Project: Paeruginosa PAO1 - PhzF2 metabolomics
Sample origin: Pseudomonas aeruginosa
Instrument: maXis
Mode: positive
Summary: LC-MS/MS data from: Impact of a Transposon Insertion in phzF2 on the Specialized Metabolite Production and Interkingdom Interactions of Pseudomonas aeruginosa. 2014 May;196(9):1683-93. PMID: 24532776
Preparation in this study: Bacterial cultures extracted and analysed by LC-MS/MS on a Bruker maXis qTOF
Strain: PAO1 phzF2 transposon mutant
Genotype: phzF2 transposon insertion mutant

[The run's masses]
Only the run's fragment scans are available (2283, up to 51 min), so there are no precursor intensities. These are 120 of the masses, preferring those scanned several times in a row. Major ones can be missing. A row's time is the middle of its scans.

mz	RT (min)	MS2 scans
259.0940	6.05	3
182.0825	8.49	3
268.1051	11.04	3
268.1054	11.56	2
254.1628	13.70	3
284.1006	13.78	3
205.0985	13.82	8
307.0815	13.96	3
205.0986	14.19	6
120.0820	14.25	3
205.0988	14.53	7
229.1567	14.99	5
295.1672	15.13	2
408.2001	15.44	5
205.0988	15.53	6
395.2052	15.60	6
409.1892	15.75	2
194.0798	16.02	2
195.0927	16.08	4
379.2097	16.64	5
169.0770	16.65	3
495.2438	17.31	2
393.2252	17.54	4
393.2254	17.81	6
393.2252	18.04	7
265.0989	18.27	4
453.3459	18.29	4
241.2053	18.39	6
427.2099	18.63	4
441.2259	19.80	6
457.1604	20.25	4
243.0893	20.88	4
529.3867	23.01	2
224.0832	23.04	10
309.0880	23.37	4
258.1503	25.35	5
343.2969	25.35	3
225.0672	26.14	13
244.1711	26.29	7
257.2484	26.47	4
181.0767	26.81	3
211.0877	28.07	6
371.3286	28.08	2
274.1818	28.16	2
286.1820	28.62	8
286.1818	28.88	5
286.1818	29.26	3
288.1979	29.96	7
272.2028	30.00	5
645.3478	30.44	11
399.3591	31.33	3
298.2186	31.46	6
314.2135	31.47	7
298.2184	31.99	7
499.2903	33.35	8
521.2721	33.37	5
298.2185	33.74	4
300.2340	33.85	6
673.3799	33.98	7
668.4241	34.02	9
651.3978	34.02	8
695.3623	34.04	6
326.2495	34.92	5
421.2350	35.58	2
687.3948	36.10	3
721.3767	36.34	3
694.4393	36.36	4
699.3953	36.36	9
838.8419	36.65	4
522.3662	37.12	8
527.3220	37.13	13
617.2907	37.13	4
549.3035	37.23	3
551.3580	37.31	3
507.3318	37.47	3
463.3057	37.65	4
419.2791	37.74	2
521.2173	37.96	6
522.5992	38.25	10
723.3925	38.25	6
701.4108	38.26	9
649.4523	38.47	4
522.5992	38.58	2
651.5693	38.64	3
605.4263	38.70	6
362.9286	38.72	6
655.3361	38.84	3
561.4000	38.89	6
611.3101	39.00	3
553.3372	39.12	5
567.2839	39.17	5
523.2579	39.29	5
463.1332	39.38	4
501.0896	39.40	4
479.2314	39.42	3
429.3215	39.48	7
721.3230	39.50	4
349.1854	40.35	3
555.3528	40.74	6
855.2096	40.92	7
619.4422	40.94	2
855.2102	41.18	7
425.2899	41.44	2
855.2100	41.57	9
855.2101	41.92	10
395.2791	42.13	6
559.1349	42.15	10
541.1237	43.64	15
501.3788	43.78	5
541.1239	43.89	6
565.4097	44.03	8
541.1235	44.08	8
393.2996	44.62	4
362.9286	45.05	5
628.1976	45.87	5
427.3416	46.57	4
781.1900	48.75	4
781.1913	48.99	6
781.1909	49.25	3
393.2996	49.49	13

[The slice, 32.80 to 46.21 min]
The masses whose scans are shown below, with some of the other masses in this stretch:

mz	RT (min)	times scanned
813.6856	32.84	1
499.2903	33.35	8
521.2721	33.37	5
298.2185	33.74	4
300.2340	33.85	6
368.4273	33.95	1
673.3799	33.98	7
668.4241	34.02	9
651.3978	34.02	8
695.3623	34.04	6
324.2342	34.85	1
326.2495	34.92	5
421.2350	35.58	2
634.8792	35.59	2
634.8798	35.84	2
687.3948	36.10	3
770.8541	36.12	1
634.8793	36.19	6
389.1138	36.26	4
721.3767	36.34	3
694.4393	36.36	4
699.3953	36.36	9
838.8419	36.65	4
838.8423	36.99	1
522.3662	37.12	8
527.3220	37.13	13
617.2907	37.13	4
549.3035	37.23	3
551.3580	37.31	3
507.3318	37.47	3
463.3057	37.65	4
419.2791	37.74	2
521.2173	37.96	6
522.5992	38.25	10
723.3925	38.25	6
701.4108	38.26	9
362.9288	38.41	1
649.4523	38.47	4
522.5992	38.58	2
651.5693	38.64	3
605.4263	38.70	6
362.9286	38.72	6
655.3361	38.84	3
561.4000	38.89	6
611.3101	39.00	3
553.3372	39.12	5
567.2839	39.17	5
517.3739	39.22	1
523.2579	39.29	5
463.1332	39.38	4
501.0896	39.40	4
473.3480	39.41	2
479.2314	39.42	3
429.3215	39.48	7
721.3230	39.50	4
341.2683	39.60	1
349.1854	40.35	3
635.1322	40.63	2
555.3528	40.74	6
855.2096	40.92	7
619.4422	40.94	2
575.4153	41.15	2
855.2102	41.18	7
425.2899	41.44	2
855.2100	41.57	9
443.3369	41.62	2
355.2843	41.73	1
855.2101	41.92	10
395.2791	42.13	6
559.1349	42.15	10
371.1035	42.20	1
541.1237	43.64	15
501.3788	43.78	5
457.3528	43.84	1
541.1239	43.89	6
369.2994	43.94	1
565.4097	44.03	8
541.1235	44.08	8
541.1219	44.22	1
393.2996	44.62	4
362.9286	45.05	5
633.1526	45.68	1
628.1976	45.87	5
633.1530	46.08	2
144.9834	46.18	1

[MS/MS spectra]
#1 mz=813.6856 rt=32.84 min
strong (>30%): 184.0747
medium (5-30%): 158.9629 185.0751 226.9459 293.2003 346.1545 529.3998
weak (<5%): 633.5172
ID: Lipid: SM 42:2;O2 (C47H93N2O6P, [M+H]+). Sum composition; the individual chains are not resolved.
Peak formulas, by exact mass: 529.3998 C30H58O5P+

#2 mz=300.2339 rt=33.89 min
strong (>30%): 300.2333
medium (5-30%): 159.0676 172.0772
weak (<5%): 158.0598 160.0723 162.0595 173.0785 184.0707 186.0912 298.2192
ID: [M+H]+ of C20H29NO; a weak lead is 2-Undecyl-4(1H)-quinolinone, CCCCCCCCCCCc1cc(=O)c2ccccc2[nH]1 or something close to it. Class: Quinolines and derivatives. This scan alone may not settle the call.
Peak formulas, by exact mass: 300.2333 C20H30NO+ (precursor); 186.0912 C12H12NO+; 159.0676 C10H9NO+•; 158.0598 C10H8NO+

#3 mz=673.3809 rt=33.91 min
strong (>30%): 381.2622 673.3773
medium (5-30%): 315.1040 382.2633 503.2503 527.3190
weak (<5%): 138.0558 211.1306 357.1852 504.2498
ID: [M+Na]+ of C32H58O13; a weak lead is Rha-Rha-C10-C10, CCCCCCCC(CC(=O)O)OC(=O)CC(CCCCCCC)OC1OC(C)C(O)C(O)C1OC1OC(C)C(O)C(O)C1O or something close to it.
Peak formulas, by exact mass: 673.3773 C32H58NaO13+ (precursor); 527.3190 C26H48NaO9+; 503.2503 C24H39O11+; 357.1852 C25H25O2+; 315.1040 C12H20NaO8+; 211.1306 C10H20NaO3+

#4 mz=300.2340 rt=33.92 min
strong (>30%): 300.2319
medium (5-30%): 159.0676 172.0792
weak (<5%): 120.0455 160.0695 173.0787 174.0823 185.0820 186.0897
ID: Ion formula C20H30NO+; adduct and structure open. This scan alone may not settle the call.

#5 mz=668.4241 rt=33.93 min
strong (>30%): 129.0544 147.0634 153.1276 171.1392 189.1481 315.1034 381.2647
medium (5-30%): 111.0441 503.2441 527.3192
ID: Appears at about the same time as scan 3, and the two masses fit one molecule, C32H58O13, as [M+Na]+ there and [M+NH4]+ here. So this ion is probably C32H62NO13+.

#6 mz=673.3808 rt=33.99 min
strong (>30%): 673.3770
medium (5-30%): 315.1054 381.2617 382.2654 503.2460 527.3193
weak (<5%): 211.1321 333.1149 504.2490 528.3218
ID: [M+Na]+ of C32H58O13; a weak lead is Rha-Rha-C10-C10, CCCCCCCC(CC(=O)O)OC(=O)CC(CCCCCCC)OC1OC(C)C(O)C(O)C1OC1OC(C)C(O)C(O)C1O or something close to it. Class: Fatty Acyls.
Peak formulas, by exact mass: 673.3770 C32H58NaO13+ (precursor); 527.3193 C26H48NaO9+; 503.2460 C22H40NaO11+; 381.2617 C20H38NaO5+; 333.1149 C12H22NaO9+; 315.1054 C12H20NaO8+; 211.1321 C12H19O3+

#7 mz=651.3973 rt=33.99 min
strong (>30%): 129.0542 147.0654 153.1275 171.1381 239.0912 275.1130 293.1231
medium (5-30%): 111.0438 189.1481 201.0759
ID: Elutes with scan 3, and the two masses fit one molecule, C32H58O13, as [M+Na]+ there and [M+H]+ here. [M+H]+ of C32H58O13; a weak lead is Rha-Rha-C10-C10, CCCCCCCC(CC(=O)O)OC(=O)CC(CCCCCCC)OC1OC(C)C(O)C(O)C1OC1OC(C)C(O)C(O)C1O or something close to it.
Peak formulas, by exact mass: 293.1231 C12H21O8+; 275.1130 C12H19O7+; 239.0912 C12H15O5+; 201.0759 C9H13O5+; 189.1481 C10H21O3+; 171.1381 C10H19O2+; 153.1275 C10H17O+; 147.0654 C6H11O4+; 129.0542 C6H9O3+; 111.0438 C6H7O2+

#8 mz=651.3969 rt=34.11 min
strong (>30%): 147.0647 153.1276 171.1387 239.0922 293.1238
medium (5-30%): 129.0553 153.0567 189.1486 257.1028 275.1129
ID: Elutes with scan 3, and the two masses fit one molecule, C32H58O13, as [M+Na]+ there and [M+H]+ here. [M+H]+ of C32H58O13; a weak lead is Rha-Rha-C10-C10, CCCCCCCC(CC(=O)O)OC(=O)CC(CCCCCCC)OC1OC(C)C(O)C(O)C1OC1OC(C)C(O)C(O)C1O or something close to it.
Peak formulas, by exact mass: 293.1238 C12H21O8+; 275.1129 C12H19O7+; 257.1028 C12H17O6+; 239.0922 C12H15O5+; 189.1486 C10H21O3+; 171.1387 C10H19O2+; 153.1276 C10H17O+; 147.0647 C6H11O4+; 129.0553 C6H9O3+

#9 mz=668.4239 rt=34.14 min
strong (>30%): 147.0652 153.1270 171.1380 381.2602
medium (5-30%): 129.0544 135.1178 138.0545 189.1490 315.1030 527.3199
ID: This mass peaks at the same time as that of scan 3, and together they fit one molecule, C32H58O13, as [M+Na]+ there and [M+NH4]+ here. That would make the ion C32H62NO13+.
Peak formulas, by exact mass: 315.1030 C21H15O3+; 189.1490 C10H21O3+; 171.1380 C10H19O2+; 153.1270 C10H17O+; 147.0652 C6H11O4+; 135.1178 C10H15+; 129.0544 C6H9O3+
Structure candidates for C32H58O13 [M+NH4]+, most likely first: Rha-Rha-C10-C10, CCCCCCCC(CC(=O)O)OC(=O)CC(CCCCCCC)OC1OC(C)C(O)C(O)C1OC1OC(C)C(O)C(O)C1O, p=47%; CCCCCCCC(CC(=O)O)OC(=O)CC(CCCCCCC)OC1OC(C)C(O)C(OC2OC(C)C(O)C(O)C2O)C1O, p=12%; other, p=41%

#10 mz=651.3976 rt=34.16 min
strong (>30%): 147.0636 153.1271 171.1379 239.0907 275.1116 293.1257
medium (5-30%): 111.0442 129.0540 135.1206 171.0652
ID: This mass peaks at the same time as that of scan 3, and the two masses fit one molecule, C32H58O13, as [M+Na]+ there and [M+H]+ here. [M+H]+ of C32H58O13; a weak lead is Rha-Rha-C10-C10, CCCCCCCC(CC(=O)O)OC(=O)CC(CCCCCCC)OC1OC(C)C(O)C(O)C1OC1OC(C)C(O)C(O)C1O or something close to it.
Peak formulas, by exact mass: 275.1116 C12H19O7+; 239.0907 C12H15O5+; 171.1379 C10H19O2+; 171.0652 C8H11O4+; 153.1271 C10H17O+; 129.0540 C6H9O3+; 111.0442 C6H7O2+

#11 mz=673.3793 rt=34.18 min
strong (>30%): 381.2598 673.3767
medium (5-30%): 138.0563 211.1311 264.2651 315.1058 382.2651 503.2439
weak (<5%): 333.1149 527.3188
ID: [M+Na]+ of C32H58O13; a weak lead is Rha-Rha-C10-C10, CCCCCCCC(CC(=O)O)OC(=O)CC(CCCCCCC)OC1OC(C)C(O)C(O)C1OC1OC(C)C(O)C(O)C1O or something close to it. Another ion of the same compound would help confirm this.
Peak formulas, by exact mass: 673.3767 C32H58NaO13+ (precursor); 527.3188 C26H48NaO9+; 381.2598 C20H38NaO5+; 333.1149 C12H22NaO9+; 315.1058 C12H20NaO8+; 211.1311 C10H20NaO3+

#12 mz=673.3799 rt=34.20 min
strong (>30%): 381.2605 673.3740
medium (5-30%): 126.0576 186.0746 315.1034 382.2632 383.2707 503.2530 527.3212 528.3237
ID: Ion formula C32H58NaO13+; adduct and structure open. This scan alone may not settle the call.

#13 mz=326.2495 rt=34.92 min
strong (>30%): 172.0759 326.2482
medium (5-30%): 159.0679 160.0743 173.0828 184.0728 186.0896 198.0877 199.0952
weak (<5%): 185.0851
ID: Ion C22H32NO+, likely [M+H]+ of C22H31NO; structure open. This scan alone may not settle the call.
Peak formulas, by exact mass: 326.2482 C22H32NO+ (precursor); 173.0828 C11H11NO+•; 172.0759 C11H10NO+; 159.0679 C10H9NO+•

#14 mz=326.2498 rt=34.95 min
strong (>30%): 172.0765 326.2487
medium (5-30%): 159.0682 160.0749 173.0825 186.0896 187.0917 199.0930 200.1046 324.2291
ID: Ion formula probably C22H32NO+. This scan alone may not settle the call.
Peak formulas, by exact mass: 326.2487 C22H32NO+ (precursor); 172.0765 C11H10NO+; 160.0749 C10H10NO+; 159.0682 C10H9NO+•
Structure candidates for C22H31NO [M+H]+, most likely first: 2-[(Z)-dodec-7-enyl]-1-methylquinolin-4-one, CCCCC=CCCCCCCc1cc(=O)c2ccccc2n1C, p=9%; 3-[(E)-dodec-1-enyl]-2-methyl-1H-quinolin-4-one, CCCCCCCCCCC=Cc1c(C)[nH]c2ccccc2c1=O, p=4%; 2-[(E)-dodec-1-enyl]-1-methylquinolin-4-one, CCCCCCCCCCC=Cc1cc(=O)c2ccccc2n1C, p=3%; 2-[(Z)-dodec-5-enyl]-1-methylquinolin-4-one, CCCCCCC=CCCCCc1cc(=O)c2ccccc2n1C, p=3%; other, p=81%

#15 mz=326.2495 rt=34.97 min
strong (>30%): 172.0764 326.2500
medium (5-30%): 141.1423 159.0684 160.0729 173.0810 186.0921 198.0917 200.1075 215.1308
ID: Candidate ion formulas, none certain: C22H32NO+ 0.71. The first would be C22H31NO as [M+H]+. Under C22H32NO+: assigned product ions: 200.1075 C13H14NO+, 198.0917 C13H12NO+, 186.0921 C12H12NO+, 172.0764 C11H10NO+.

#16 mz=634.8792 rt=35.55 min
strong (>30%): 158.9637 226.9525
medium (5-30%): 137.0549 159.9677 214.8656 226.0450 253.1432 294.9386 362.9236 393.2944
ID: Likely salt cluster ion.

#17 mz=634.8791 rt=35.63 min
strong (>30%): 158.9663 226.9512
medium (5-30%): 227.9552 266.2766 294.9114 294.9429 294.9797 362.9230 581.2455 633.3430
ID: Likely salt cluster ion.

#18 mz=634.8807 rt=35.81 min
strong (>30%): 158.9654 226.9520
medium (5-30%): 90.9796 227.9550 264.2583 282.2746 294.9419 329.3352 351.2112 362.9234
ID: Likely salt cluster ion.

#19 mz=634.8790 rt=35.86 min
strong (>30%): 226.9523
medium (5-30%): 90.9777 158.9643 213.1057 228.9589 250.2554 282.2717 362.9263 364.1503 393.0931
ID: Likely salt cluster ion.

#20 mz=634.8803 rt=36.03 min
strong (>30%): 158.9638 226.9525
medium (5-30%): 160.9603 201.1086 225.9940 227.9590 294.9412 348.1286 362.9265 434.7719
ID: Likely salt cluster ion.

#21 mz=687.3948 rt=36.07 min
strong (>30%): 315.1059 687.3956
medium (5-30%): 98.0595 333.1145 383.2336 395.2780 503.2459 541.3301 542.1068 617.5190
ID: Ion formula probably C33H60NaO13+. This scan alone may not settle the call.
Peak formulas, by exact mass: 687.3956 C33H60NaO13+ (precursor); 503.2459 C22H40NaO11+; 333.1145 C12H22NaO9+; 315.1059 C12H20NaO8+

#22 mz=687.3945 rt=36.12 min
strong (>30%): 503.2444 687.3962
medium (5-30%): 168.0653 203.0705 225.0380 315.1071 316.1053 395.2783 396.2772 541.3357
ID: Ion formula probably C33H60NaO13+. This scan alone may not settle the call.
Peak formulas, by exact mass: 687.3962 C33H60NaO13+ (precursor); 541.3357 C27H50NaO9+; 503.2444 C22H40NaO11+; 315.1071 C14H19O8+; 225.0380 C8H10NaO6+; 203.0705 C12H11O3+

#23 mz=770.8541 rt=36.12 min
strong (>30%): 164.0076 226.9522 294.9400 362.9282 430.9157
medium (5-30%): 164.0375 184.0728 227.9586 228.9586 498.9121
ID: Likely salt cluster ion. This scan alone may not settle the call.

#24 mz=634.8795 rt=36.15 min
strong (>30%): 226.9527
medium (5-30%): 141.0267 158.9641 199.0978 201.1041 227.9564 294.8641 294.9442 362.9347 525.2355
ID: Likely salt cluster ion.

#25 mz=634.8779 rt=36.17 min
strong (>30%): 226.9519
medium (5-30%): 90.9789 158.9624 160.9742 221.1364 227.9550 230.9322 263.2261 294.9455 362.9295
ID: Likely salt cluster ion.

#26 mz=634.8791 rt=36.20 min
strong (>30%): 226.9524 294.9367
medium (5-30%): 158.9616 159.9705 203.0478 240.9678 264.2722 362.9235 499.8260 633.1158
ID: Likely salt cluster ion.

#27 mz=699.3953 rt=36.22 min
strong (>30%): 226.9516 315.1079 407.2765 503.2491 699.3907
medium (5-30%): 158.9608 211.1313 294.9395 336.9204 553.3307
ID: Ion C34H60NaO13+, likely [M+Na]+ of C34H60O13; structure open.
Peak formulas, by exact mass: 699.3907 C34H60NaO13+ (precursor); 407.2765 C22H40NaO5+; 315.1079 C14H19O8+; 211.1313 C10H20NaO3+
Structure candidates for C34H60O13 [M+Na]+, most likely first: CCCCCCCC=CC(CC(=O)O)OC(=O)CC(CCCCCCC)OC1OC(C)C(O)C(O)C1OC1OC(C)C(O)C(O)C1O (in silico), p=19%; other, p=81%

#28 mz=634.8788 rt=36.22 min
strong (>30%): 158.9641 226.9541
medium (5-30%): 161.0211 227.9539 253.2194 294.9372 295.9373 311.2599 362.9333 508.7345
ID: Likely salt cluster ion.

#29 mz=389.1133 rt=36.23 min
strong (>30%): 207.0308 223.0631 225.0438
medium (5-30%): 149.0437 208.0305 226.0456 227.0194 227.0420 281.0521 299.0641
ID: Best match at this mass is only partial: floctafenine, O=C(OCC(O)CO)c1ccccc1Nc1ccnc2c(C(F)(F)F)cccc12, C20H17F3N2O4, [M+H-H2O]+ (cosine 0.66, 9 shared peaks).

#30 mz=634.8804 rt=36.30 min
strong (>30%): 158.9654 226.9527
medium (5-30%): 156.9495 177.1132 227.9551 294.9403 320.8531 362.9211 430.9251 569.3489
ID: Likely salt cluster ion.

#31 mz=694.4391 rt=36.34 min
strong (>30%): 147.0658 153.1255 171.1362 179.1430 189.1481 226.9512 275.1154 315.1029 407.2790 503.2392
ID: Comes out with scan 27, and together they fit one molecule, C34H60O13, as [M+Na]+ there and [M+NH4]+ here. So this ion is probably C34H64NO13+.

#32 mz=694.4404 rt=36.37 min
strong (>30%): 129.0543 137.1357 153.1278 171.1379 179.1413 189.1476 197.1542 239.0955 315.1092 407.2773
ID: Elutes with scan 27, and together they fit one molecule, C34H60O13, as [M+Na]+ there and [M+NH4]+ here. So this ion is probably C34H64NO13+.

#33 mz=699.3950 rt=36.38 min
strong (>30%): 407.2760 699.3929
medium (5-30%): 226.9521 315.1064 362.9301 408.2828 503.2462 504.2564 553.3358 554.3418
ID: Ion C34H60NaO13+, likely [M+Na]+ of C34H60O13; structure open.
Peak formulas, by exact mass: 699.3929 C34H60NaO13+ (precursor); 553.3358 C28H50NaO9+; 503.2462 C22H40NaO11+; 407.2760 C22H40NaO5+
Structure candidates for C34H60O13 [M+Na]+, most likely first: CCCCCCCC=CC(CC(=O)O)OC(=O)CC(CCCCCCC)OC1OC(C)C(O)C(O)C1OC1OC(C)C(O)C(O)C1O (in silico), p=19%; other, p=81%

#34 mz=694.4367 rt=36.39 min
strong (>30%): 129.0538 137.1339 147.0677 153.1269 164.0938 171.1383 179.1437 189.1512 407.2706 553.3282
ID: Appears at about the same time as scan 27, and the two masses fit one molecule, C34H60O13, as [M+Na]+ there and [M+NH4]+ here. Going by this scan only: Low-mass fragments fit 171.1383 C10H19O2+.

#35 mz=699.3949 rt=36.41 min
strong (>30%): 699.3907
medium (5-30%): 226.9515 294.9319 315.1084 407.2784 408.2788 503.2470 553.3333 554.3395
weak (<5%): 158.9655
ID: Ion C34H60NaO13+, likely [M+Na]+ of C34H60O13; structure open. Class: Fatty Acyls.
Peak formulas, by exact mass: 699.3907 C34H60NaO13+ (precursor); 553.3333 C28H50NaO9+; 315.1084 C14H19O8+
Structure candidates for C34H60O13 [M+Na]+, most likely first: CCCCCCCC=CC(CC(=O)O)OC(=O)CC(CCCCCCC)OC1OC(C)C(O)C(O)C1OC1OC(C)C(O)C(O)C1O (in silico), p=19%; other, p=81%

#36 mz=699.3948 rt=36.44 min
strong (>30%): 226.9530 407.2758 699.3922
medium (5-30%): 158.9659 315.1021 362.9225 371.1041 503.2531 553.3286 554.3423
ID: Ion C34H60NaO13+, likely [M+Na]+ of C34H60O13; structure open.

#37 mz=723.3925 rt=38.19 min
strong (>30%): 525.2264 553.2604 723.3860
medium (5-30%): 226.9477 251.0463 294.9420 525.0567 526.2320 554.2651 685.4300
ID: Ion formula probably C41H51N6O6+.
Peak formulas, by exact mass: 723.3860 C41H51N6O6+ (precursor); 553.2604 C35H37O6+

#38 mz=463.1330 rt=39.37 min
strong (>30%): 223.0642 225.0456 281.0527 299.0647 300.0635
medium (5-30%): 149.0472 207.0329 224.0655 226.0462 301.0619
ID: No confident match or formula.

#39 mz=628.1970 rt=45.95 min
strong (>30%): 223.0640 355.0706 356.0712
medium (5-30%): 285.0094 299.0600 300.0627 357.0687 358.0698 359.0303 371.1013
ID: Likely siloxane background ion.

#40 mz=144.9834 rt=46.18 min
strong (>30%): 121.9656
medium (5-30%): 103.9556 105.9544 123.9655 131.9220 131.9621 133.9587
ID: Likely inorganic or metal-containing ion.

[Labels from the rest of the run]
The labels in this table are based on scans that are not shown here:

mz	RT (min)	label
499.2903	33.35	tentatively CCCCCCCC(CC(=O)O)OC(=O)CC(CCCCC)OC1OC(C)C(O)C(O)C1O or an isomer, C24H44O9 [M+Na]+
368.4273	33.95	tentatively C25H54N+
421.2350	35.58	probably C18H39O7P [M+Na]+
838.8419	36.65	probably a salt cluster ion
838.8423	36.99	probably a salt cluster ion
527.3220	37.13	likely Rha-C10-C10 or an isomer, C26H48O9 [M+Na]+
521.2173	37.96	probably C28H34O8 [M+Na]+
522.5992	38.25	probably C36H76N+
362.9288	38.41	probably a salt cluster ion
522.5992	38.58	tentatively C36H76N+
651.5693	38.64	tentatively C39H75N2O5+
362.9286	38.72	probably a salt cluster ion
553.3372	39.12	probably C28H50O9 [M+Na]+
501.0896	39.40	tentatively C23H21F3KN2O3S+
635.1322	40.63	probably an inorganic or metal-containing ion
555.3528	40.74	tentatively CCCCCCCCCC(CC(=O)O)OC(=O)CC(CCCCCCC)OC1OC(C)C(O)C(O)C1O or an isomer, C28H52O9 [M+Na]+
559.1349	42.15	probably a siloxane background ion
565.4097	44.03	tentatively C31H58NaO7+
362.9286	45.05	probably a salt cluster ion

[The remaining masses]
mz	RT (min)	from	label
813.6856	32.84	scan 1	SM 42:2;O2, C47H93N2O6P [M+H]+
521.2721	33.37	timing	probably [M+2Na-H]+ of the molecule that gives 499.2903 (C24H44O9)
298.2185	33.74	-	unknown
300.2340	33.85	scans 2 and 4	tentatively 2-Undecyl-4(1H)-quinolinone or an isomer, C20H29NO [M+H]+
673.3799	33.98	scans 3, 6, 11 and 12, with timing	probably [M+Na]+ of the molecule that gives 651.3978 (tentatively Rha-Rha-C10-C10 or an isomer)
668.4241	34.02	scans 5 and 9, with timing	probably [M+NH4]+ of the molecule that gives 651.3978 (tentatively Rha-Rha-C10-C10 or an isomer)
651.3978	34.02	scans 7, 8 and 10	tentatively Rha-Rha-C10-C10 or an isomer, C32H58O13 [M+H]+
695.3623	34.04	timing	probably [M+2Na-H]+ of the molecule that gives 651.3978 (tentatively Rha-Rha-C10-C10 or an isomer)
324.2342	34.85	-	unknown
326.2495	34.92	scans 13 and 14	probably C22H31NO [M+H]+
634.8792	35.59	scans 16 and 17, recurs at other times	probably a salt cluster ion (perhaps background, or a peak's tail)
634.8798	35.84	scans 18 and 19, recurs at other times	probably a salt cluster ion (perhaps background, or a peak's tail)
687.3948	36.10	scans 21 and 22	tentatively C33H60NaO13+
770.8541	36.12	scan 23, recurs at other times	probably a salt cluster ion (perhaps background, or a peak's tail)
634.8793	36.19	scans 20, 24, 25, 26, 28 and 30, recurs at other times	probably a salt cluster ion (perhaps background, or a peak's tail)
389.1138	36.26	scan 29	unknown
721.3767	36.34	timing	probably [M+2Na-H]+ of the molecule that gives 699.3953 (C34H60O13)
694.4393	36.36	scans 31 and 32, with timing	probably [M+NH4]+ of the molecule that gives 699.3953 (C34H60O13)
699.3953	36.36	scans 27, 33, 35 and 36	probably C34H60O13 [M+Na]+
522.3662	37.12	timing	probably [M+NH4]+ of the molecule that gives 527.3220 (likely Rha-C10-C10 or an isomer)
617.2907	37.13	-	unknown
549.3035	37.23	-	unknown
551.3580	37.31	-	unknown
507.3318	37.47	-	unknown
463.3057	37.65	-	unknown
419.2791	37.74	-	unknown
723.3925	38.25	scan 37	tentatively C41H51N6O6+
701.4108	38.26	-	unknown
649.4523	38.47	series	probably a PEG-type polymer or detergent, in a series with steps of C2H4O
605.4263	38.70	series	probably a PEG-type polymer or detergent, in a series with steps of C2H4O
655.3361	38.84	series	probably a PEG-type polymer or detergent, in a series with steps of C2H4O
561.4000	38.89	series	probably a PEG-type polymer or detergent, in a series with steps of C2H4O
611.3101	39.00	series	probably a PEG-type polymer or detergent, in a series with steps of C2H4O
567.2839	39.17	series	probably a PEG-type polymer or detergent, in a series with steps of C2H4O
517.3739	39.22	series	probably a PEG-type polymer or detergent, in a series with steps of C2H4O
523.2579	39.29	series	probably a PEG-type polymer or detergent, in a series with steps of C2H4O
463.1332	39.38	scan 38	unknown
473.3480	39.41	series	probably a PEG-type polymer or detergent, in a series with steps of C2H4O
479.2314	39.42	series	probably a PEG-type polymer or detergent, in a series with steps of C2H4O
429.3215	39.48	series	probably a PEG-type polymer or detergent, in a series with steps of C2H4O
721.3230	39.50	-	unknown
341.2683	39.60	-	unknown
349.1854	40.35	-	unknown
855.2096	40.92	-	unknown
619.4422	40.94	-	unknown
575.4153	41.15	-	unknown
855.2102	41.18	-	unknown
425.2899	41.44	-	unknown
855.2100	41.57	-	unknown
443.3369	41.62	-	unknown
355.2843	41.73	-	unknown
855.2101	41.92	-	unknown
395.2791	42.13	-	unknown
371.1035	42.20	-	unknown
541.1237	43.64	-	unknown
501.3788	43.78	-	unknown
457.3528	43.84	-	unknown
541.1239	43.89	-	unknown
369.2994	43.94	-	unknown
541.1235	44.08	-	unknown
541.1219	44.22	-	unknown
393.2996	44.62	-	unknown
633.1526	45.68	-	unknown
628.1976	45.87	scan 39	probably a siloxane background ion
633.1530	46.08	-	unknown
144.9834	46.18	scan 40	probably an inorganic or metal-containing ion

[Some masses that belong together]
- At 33.35 min, 2 masses probably come from one molecule, tentatively CCCCCCCC(CC(=O)O)OC(=O)CC(CCCCC)OC1OC(C)C(O)C(O)C1O or an isomer (C24H44O9): 499.2903 [M+Na]+ and 521.2721 [M+2Na-H]+.
- At 34.02 min, 4 masses probably come from one molecule, tentatively Rha-Rha-C10-C10 or an isomer (C32H58O13): 651.3978 [M+H]+, 673.3799 [M+Na]+, 668.4241 [M+NH4]+ and 695.3623 [M+2Na-H]+.
- At 36.36 min, 3 masses probably come from one molecule, C34H60O13: 699.3953 [M+Na]+, 694.4393 [M+NH4]+ and 721.3767 [M+2Na-H]+.
- At 37.13 min, 2 masses probably come from one molecule, likely Rha-C10-C10 or an isomer (C26H48O9): 527.3220 [M+Na]+ and 522.3662 [M+NH4]+.